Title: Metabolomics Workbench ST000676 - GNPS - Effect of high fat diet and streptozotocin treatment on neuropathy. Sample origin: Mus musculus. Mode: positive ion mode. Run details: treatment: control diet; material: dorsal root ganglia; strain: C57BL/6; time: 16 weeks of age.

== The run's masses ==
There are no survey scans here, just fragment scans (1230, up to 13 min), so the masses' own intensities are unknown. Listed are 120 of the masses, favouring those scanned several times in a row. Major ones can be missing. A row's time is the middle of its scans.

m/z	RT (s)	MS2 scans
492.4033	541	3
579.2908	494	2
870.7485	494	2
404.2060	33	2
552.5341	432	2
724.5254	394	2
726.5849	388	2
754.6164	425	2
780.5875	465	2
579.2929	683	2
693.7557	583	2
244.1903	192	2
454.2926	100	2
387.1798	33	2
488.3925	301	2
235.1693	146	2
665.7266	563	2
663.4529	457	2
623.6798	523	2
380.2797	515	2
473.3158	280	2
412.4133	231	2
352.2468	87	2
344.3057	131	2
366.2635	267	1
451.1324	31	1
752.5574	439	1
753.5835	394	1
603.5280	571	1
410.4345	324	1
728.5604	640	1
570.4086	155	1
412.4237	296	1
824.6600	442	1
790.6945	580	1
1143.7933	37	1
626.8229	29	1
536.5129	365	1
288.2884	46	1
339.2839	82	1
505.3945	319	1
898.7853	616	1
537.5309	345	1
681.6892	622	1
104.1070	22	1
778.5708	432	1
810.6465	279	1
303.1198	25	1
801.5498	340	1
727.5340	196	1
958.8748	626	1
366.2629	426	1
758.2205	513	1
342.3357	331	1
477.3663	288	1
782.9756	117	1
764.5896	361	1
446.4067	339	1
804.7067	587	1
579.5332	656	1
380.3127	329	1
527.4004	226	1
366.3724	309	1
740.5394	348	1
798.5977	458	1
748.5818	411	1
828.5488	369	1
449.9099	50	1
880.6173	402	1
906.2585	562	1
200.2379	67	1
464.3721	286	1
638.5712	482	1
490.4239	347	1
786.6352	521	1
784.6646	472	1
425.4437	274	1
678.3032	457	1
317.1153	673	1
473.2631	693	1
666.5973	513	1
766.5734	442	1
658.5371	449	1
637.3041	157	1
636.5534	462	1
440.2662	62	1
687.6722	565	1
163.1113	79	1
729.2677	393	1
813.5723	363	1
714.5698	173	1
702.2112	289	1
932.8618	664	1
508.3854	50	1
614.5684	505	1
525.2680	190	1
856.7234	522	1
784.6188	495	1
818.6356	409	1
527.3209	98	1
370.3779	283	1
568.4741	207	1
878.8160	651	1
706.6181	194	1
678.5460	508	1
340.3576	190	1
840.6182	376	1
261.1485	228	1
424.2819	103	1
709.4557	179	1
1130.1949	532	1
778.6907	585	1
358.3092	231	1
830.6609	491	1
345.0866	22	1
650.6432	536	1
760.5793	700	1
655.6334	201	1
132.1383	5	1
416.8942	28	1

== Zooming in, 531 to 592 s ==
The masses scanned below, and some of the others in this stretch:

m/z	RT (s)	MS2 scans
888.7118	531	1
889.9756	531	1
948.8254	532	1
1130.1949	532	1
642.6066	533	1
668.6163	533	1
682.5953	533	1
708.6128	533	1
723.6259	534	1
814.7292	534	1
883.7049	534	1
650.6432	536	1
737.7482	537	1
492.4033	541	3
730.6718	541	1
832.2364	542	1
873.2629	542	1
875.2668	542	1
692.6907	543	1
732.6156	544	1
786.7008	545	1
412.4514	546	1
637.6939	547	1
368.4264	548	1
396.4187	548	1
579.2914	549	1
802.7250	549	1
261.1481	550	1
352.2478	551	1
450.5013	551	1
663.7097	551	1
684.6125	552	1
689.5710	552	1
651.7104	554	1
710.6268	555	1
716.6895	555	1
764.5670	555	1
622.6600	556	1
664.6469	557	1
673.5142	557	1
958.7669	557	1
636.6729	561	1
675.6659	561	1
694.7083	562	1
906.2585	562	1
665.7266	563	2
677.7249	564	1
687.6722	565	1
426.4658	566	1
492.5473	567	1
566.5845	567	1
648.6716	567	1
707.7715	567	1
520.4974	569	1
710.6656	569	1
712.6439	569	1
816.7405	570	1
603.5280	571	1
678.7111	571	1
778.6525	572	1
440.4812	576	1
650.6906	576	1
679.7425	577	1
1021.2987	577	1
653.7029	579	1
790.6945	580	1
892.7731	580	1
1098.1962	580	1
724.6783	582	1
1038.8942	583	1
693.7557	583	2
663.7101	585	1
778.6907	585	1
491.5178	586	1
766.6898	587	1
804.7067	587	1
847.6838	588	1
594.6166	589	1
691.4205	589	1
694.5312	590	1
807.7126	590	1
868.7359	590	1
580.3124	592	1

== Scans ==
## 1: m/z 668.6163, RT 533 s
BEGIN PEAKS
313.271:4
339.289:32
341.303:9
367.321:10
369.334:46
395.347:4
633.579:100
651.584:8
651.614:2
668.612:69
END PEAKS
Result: Lipid: DG 18:1_20:0 (C41H78O5, [M+NH4]+).
Annotated peaks: 339.289 C21H39O3+ | 341.303 C21H41O3+ | 367.321 C23H43O3+ | 369.334 C23H45O3+ | 633.579 C41H77O4+ | 668.612 C41H82NO5+ precursor

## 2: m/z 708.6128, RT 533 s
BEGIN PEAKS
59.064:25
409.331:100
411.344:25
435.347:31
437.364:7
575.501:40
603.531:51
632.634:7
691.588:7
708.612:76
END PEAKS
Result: triacylglycerol; TG 40:2; C43H78O6; [M+NH4]+. Sum composition; the individual chains are not resolved.
Annotated peaks: 409.331 C25H45O4+ | 411.344 C25H47O4+ | 435.347 C27H47O4+ | 437.364 C27H49O4+ | 575.501 C37H67O4+ | 603.531 C39H71O4+ | 691.588 C43H79O6+ | 708.612 C43H82NO6+ precursor

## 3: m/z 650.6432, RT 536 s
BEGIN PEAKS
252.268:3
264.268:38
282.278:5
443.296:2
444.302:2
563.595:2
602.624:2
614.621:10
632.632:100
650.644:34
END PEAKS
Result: Fragments are those of a ceramide. Mass fits Cer 18:1;O2/24:0, C42H83NO3, as [M+H]+. Double-bond positions are not determined.
Annotated peaks: 264.268 C18H34N+ | 282.278 C18H36NO+ | 614.621 C42H80NO+ | 632.632 C42H82NO2+ | 650.644 C42H84NO3+ precursor

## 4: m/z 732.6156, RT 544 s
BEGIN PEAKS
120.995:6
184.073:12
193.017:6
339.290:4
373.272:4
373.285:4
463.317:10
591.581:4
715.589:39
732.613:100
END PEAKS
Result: Ion C42H86NO6S+, likely [M+NH4]+ of C42H82O6S; structure open. A better scan would help confirm this.
Chance of each structure for C42H82O6S [M+NH4]+: octadecyl 3-(3-octadecoxy-3-oxopropyl)sulfonylpropanoate, CCCCCCCCCCCCCCCCCCOC(=O)CCS(=O)(=O)CCC(=O)OCCCCCCCCCCCCCCCCCC, p=0.23 | CC(C)CCCCCCCCCCCCCCCOC(=O)CCS(=O)(=O)CCC(=O)OCCCCCCCCCCCCCCCC(C)C (in silico), p=0.04 | none of these, p=0.73
Annotated peaks: 120.995 C3H5O3S+ | 193.017 C6H9O5S+ | 339.290 C21H39O3+ | 373.272 C24H37O3+ | 715.589 C42H83O6S+ | 732.613 C42H86NO6S+ precursor

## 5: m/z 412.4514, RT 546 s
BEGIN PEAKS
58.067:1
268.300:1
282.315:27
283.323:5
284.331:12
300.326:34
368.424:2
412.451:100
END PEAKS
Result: Ion C27H58NO+, likely [M]+ of C27H58NO; structure open. Likely class: Organonitrogen compounds.
Annotated peaks: 282.315 C19H40N+ | 284.331 C19H42N+ | 300.326 C19H42NO+ | 368.424 C25H54N+ | 412.451 C27H58NO+ precursor

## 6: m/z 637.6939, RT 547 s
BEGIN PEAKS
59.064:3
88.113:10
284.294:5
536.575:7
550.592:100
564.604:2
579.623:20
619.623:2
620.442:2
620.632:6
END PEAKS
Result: Reads as inorganic or metal-containing ion.

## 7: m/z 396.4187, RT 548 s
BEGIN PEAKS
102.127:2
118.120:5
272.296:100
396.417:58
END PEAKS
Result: Tentative composition C26H54NO+.
Annotated peaks: 272.296 C17H38NO+ | 396.417 C26H54NO+ precursor

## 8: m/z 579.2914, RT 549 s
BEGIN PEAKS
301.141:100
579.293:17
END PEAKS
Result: Ion formula C32H44NaO8+; adduct and structure open. A better scan would help confirm this.
Annotated peaks: 301.141 C16H22NaO4+ | 579.293 C32H44NaO8+ precursor

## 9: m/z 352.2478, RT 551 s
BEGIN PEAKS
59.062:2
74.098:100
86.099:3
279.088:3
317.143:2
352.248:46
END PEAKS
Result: Ion formula C20H34NO4+; adduct and structure open. A better scan would help confirm this.

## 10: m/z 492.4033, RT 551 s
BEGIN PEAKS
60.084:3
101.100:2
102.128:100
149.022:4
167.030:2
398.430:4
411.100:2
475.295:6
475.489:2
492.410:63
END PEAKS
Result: Low-mass fragments fit 102.128 C6H16N+. Formula candidates: C30H54NO4+, score 0.28. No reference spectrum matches.

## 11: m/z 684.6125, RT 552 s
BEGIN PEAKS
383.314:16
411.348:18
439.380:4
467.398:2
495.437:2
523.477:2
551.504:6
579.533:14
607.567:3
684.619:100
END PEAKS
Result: triacylglycerol; TG 38:0; C41H78O6; [M+NH4]+.
Annotated peaks: 383.314 C23H43O4+ | 411.348 C25H47O4+ | 439.380 C27H51O4+ | 495.437 C31H59O4+ | 551.504 C35H67O4+ | 579.533 C37H71O4+ | 607.567 C39H75O4+ | 684.619 C41H82NO6+ precursor

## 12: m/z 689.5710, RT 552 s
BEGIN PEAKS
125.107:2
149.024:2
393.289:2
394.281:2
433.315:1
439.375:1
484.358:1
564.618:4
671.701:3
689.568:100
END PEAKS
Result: Elutes with scan 11, and the two masses fit one molecule, C41H78O6, as [M+NH4]+ there and [M+Na]+ here. That would make the ion C41H78NaO6+.

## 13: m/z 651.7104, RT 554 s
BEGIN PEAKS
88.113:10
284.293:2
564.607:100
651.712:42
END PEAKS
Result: Reads as inorganic or metal-containing ion. A better scan would help confirm this.

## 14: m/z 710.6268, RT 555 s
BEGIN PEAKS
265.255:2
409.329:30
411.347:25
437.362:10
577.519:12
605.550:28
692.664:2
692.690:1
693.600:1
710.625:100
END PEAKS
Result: [M+NH4]+ of TG 40:1, C43H80O6 (rule-based lipid annotation).
Annotated peaks: 409.329 C25H45O4+ | 411.347 C25H47O4+ | 437.362 C27H49O4+ | 577.519 C37H69O4+ | 605.550 C39H73O4+ | 710.625 C43H84NO6+ precursor

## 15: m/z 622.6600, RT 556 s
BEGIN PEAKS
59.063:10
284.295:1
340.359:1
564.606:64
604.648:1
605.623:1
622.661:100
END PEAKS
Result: Formula candidates: C40H84N3O+, score 0.16. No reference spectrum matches.

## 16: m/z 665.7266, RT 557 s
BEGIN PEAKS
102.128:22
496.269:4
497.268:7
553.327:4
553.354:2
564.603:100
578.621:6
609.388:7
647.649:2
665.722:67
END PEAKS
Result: Low-mass fragments fit 102.128 C6H16N+. Formula candidates: C44H93N2O+, score 0.28. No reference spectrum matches.

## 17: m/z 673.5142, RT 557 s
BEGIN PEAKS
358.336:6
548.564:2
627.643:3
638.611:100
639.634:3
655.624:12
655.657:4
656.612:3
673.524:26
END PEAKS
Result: Reads as inorganic or metal-containing ion. A better scan would help confirm this.

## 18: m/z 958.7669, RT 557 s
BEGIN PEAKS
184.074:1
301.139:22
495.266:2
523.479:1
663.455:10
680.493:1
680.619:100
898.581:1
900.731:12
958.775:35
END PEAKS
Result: Tentative composition C56H105NNaO9+. This ion alone may not settle the call.
Annotated peaks: 301.139 C16H22NaO4+ | 958.775 C56H105NNaO9+ precursor

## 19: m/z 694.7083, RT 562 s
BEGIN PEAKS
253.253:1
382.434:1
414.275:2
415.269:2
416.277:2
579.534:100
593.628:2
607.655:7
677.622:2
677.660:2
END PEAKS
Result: Reads as inorganic or metal-containing ion.

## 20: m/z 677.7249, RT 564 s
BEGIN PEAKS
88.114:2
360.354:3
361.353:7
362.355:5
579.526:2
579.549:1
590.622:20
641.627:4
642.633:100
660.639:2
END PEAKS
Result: Reads as inorganic or metal-containing ion.

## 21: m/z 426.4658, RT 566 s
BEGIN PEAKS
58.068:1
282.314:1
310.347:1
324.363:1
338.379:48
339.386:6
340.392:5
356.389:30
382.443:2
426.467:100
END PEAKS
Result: Ion formula C28H60NO+; adduct and structure open. Likely class: Organonitrogen compounds.
Annotated peaks: 338.379 C23H48N+ | 340.392 C23H50N+ | 356.389 C23H50NO+ | 382.443 C26H56N+ | 426.467 C28H60NO+ precursor

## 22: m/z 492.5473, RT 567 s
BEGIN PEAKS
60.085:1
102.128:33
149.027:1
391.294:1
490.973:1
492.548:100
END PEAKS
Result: Ion formula C34H70N+; adduct and structure open.
Annotated peaks: 102.128 C6H16N+ | 492.548 C34H70N+ precursor

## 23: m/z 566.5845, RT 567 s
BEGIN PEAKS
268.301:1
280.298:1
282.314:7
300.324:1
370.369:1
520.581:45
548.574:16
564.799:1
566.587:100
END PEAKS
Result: Ion C37H76NO2+, likely [M+H]+ of C37H75NO2; structure open.
Annotated peaks: 282.314 C19H40N+ | 520.581 C36H74N+ | 548.574 C37H74NO+ | 566.587 C37H76NO2+ precursor

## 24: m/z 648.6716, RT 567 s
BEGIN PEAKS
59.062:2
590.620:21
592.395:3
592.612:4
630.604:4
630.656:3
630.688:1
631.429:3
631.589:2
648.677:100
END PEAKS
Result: Reads as inorganic or metal-containing ion. A better scan would help confirm this.

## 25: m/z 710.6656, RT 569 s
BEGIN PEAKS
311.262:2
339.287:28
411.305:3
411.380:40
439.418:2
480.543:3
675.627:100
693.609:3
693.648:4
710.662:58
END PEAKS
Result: Lipid: DG 18:1_23:0 (C44H84O5, [M+NH4]+).
Annotated peaks: 675.627 C44H83O4+ | 710.662 C44H88NO5+ precursor

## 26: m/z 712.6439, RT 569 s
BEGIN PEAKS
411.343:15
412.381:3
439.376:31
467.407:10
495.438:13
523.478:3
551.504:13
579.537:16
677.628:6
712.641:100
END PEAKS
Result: Ion formula C43H86NO6+; adduct and structure open. Likely class: Glycerolipids.
Annotated peaks: 412.381 C25H50NO3+ | 439.376 C27H51O4+ | 467.407 C29H55O4+ | 495.438 C31H59O4+ | 551.504 C35H67O4+ | 712.641 C43H86NO6+ precursor

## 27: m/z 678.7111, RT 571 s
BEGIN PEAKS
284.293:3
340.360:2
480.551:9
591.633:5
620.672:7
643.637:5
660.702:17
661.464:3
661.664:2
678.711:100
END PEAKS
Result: Tentative composition C45H92NO2+.
Annotated peaks: 284.293 C18H38NO+ | 480.551 C33H70N+ | 620.672 C42H86NO+ | 660.702 C45H90NO+ | 678.711 C45H92NO2+ precursor

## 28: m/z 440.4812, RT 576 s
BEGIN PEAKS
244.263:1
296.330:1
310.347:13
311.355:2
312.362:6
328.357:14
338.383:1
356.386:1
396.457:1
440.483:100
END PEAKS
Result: Ion formula C29H62NO+; adduct and structure open.
Annotated peaks: 244.263 C15H34NO+ | 310.347 C21H44N+ | 312.362 C21H46N+ | 328.357 C21H46NO+ | 396.457 C27H58N+ | 440.483 C29H62NO+ precursor

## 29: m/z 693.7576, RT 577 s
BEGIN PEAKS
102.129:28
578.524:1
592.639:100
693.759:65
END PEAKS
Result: Reads as inorganic or metal-containing ion.

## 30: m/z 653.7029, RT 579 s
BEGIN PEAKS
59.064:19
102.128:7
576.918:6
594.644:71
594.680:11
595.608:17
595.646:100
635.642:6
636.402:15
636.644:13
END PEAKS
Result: Low-mass fragments fit 102.128 C6H16N+. Formula candidates: C41H89N4O+, score 0.11. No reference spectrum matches.

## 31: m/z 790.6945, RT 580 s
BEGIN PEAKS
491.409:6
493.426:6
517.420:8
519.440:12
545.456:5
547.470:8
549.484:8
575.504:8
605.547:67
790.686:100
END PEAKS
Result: Ion C49H92NO6+, likely [M+NH4]+ of C49H88O6; structure open. Likely class: Glycerolipids.
Annotated peaks: 491.409 C31H55O4+ | 493.426 C31H57O4+ | 519.440 C33H59O4+ | 545.456 C35H61O4+ | 547.470 C35H63O4+ | 549.484 C35H65O4+ | 575.504 C37H67O4+ | 605.547 C39H73O4+ | 790.686 C49H92NO6+ precursor

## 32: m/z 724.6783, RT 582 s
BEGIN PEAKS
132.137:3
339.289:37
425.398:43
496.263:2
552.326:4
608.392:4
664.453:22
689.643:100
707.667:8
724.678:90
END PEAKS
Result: Level 3: DG 18:1_24:0 | C45H86O5 | [M+NH4]+. Chain lengths come from the fragments; sn-positions and double-bond positions are open.
Annotated peaks: 339.289 C21H39O3+ | 425.398 C27H53O3+ | 689.643 C45H85O4+ | 724.678 C45H90NO5+ precursor

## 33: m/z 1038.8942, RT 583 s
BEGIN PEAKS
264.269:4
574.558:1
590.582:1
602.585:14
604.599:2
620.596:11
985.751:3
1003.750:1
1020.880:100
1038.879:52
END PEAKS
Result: Ion C62H120NO10+, likely [M+H]+ of C62H119NO10; structure open. Likely class: Sphingolipids.
Annotated peaks: 602.585 C40H76NO2+ | 620.596 C40H78NO3+ | 1020.880 C62H118NO9+ | 1038.879 C62H120NO10+ precursor

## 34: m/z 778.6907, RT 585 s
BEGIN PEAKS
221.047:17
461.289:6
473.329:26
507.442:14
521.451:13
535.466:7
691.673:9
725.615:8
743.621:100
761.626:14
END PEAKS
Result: Ion formula C48H92NO6+; adduct and structure open. A better scan would help confirm this.

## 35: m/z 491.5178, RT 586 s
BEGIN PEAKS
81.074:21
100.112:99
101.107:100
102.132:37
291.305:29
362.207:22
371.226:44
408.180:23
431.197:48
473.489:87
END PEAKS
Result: Low-mass fragments fit 101.107 C5H13N2+, 100.112 C6H14N+. No formula scored well. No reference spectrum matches.

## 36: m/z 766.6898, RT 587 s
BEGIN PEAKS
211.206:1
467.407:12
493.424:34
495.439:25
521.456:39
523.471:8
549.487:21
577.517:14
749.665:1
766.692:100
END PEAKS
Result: [M+NH4]+ of TG 44:1, C47H88O6 (rule-based lipid annotation).
Annotated peaks: 467.407 C29H55O4+ | 493.424 C31H57O4+ | 495.439 C31H59O4+ | 521.456 C33H61O4+ | 523.471 C33H63O4+ | 549.487 C35H65O4+ | 577.517 C37H69O4+ | 766.692 C47H92NO6+ precursor

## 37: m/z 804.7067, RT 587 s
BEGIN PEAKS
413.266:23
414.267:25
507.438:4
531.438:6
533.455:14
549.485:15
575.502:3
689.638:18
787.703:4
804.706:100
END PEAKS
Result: triacylglycerol; TG 47:3; C50H90O6; [M+NH4]+.
Annotated peaks: 413.266 C26H37O4+ | 507.438 C32H59O4+ | 531.438 C34H59O4+ | 533.455 C34H61O4+ | 549.485 C35H65O4+ | 575.502 C37H67O4+ | 787.703 C50H93NO5+• | 804.706 C50H94NO6+ precursor

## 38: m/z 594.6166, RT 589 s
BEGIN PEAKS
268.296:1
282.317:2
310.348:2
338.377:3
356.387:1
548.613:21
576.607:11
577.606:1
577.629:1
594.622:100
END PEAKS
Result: Ion C39H80NO2+, likely [M+H]+ of C39H79NO2; structure open. Likely class: Carboxylic acids and derivatives.
Annotated peaks: 310.348 C21H44N+ | 338.377 C23H48N+ | 356.387 C23H50NO+ | 548.613 C38H78N+ | 576.607 C39H78NO+ | 594.622 C39H80NO2+ precursor

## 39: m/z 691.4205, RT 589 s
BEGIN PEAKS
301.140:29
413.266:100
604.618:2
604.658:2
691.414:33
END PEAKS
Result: Tentative composition C40H60NaO8+. A better scan would help confirm this.
Annotated peaks: 301.140 C16H22NaO4+ | 691.414 C40H60NaO8+ precursor

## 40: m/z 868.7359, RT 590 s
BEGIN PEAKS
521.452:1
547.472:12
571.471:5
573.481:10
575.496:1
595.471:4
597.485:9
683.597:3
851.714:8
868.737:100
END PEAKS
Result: [M+NH4]+ of TG 52:6, C55H94O6 (rule-based lipid annotation). Sum composition; the individual chains are not resolved.
Annotated peaks: 547.472 C35H63O4+ | 571.471 C37H63O4+ | 595.471 C39H63O4+ | 597.485 C39H65O4+ | 683.597 C45H79O4+ | 851.714 C55H95O6+ | 868.737 C55H98NO6+ precursor

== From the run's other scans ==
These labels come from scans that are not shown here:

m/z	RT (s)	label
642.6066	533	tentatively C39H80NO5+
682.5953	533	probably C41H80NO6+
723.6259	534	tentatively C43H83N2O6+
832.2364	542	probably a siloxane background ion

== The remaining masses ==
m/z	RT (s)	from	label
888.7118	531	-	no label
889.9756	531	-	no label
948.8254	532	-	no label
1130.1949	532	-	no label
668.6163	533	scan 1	DG 18:1_20:0, C41H78O5 [M+NH4]+
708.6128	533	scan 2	TG 40:2, C43H78O6 [M+NH4]+
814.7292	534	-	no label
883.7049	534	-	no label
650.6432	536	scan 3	Cer 18:1;O2/24:0, C42H83NO3 [M+H]+
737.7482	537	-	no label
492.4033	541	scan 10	no label
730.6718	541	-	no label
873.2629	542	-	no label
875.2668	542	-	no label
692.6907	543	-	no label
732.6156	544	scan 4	probably C42H82O6S [M+NH4]+
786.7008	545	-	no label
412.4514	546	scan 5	probably C27H58NO [M]+
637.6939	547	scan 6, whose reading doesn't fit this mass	no label
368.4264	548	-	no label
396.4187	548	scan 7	tentatively C26H54NO+
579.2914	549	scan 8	probably C32H44NaO8+
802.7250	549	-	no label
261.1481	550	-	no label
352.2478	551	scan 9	probably C20H34NO4+
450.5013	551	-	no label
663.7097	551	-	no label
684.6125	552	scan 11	TG 38:0, C41H78O6 [M+NH4]+
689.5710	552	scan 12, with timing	probably [M+Na]+ of the molecule that gives 684.6125 (TG 38:0)
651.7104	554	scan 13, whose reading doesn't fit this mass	no label
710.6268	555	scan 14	TG 40:1, C43H80O6 [M+NH4]+
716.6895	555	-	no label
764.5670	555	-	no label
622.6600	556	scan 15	no label
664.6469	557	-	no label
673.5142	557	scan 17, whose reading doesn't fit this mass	no label
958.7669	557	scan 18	tentatively C56H105NNaO9+
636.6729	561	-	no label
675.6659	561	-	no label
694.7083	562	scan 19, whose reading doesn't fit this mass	no label
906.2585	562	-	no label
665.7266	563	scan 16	no label
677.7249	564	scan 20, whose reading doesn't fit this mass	no label
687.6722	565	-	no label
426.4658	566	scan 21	C28H60NO+
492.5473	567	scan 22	C34H70N+
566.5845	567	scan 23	probably C37H75NO2 [M+H]+
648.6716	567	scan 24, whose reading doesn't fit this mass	no label
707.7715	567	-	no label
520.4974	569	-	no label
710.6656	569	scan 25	DG 18:1_23:0, C44H84O5 [M+NH4]+
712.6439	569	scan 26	C43H86NO6+
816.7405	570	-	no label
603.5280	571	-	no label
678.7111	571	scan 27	tentatively C45H92NO2+
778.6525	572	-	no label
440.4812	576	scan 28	C29H62NO+
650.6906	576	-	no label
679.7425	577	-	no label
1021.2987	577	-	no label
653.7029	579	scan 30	no label
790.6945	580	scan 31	probably C49H88O6 [M+NH4]+
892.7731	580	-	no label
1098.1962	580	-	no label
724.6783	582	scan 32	DG 18:1_24:0, C45H86O5 [M+NH4]+
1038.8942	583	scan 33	probably C62H119NO10 [M+H]+
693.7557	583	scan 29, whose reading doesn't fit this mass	no label
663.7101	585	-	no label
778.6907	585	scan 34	probably C48H92NO6+
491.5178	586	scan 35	no label
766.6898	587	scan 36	TG 44:1, C47H88O6 [M+NH4]+
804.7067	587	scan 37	TG 47:3, C50H90O6 [M+NH4]+
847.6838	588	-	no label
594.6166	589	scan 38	probably C39H79NO2 [M+H]+
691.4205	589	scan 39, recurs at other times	tentatively C40H60NaO8+ (perhaps background, or a peak's tail)
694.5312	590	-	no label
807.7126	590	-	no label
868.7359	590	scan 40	TG 52:6, C55H94O6 [M+NH4]+
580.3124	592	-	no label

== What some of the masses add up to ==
- At 552 s, 2 masses probably come from one molecule, TG 38:0 (C41H78O6): 684.6125 [M+NH4]+ and 689.5710 [M+Na]+.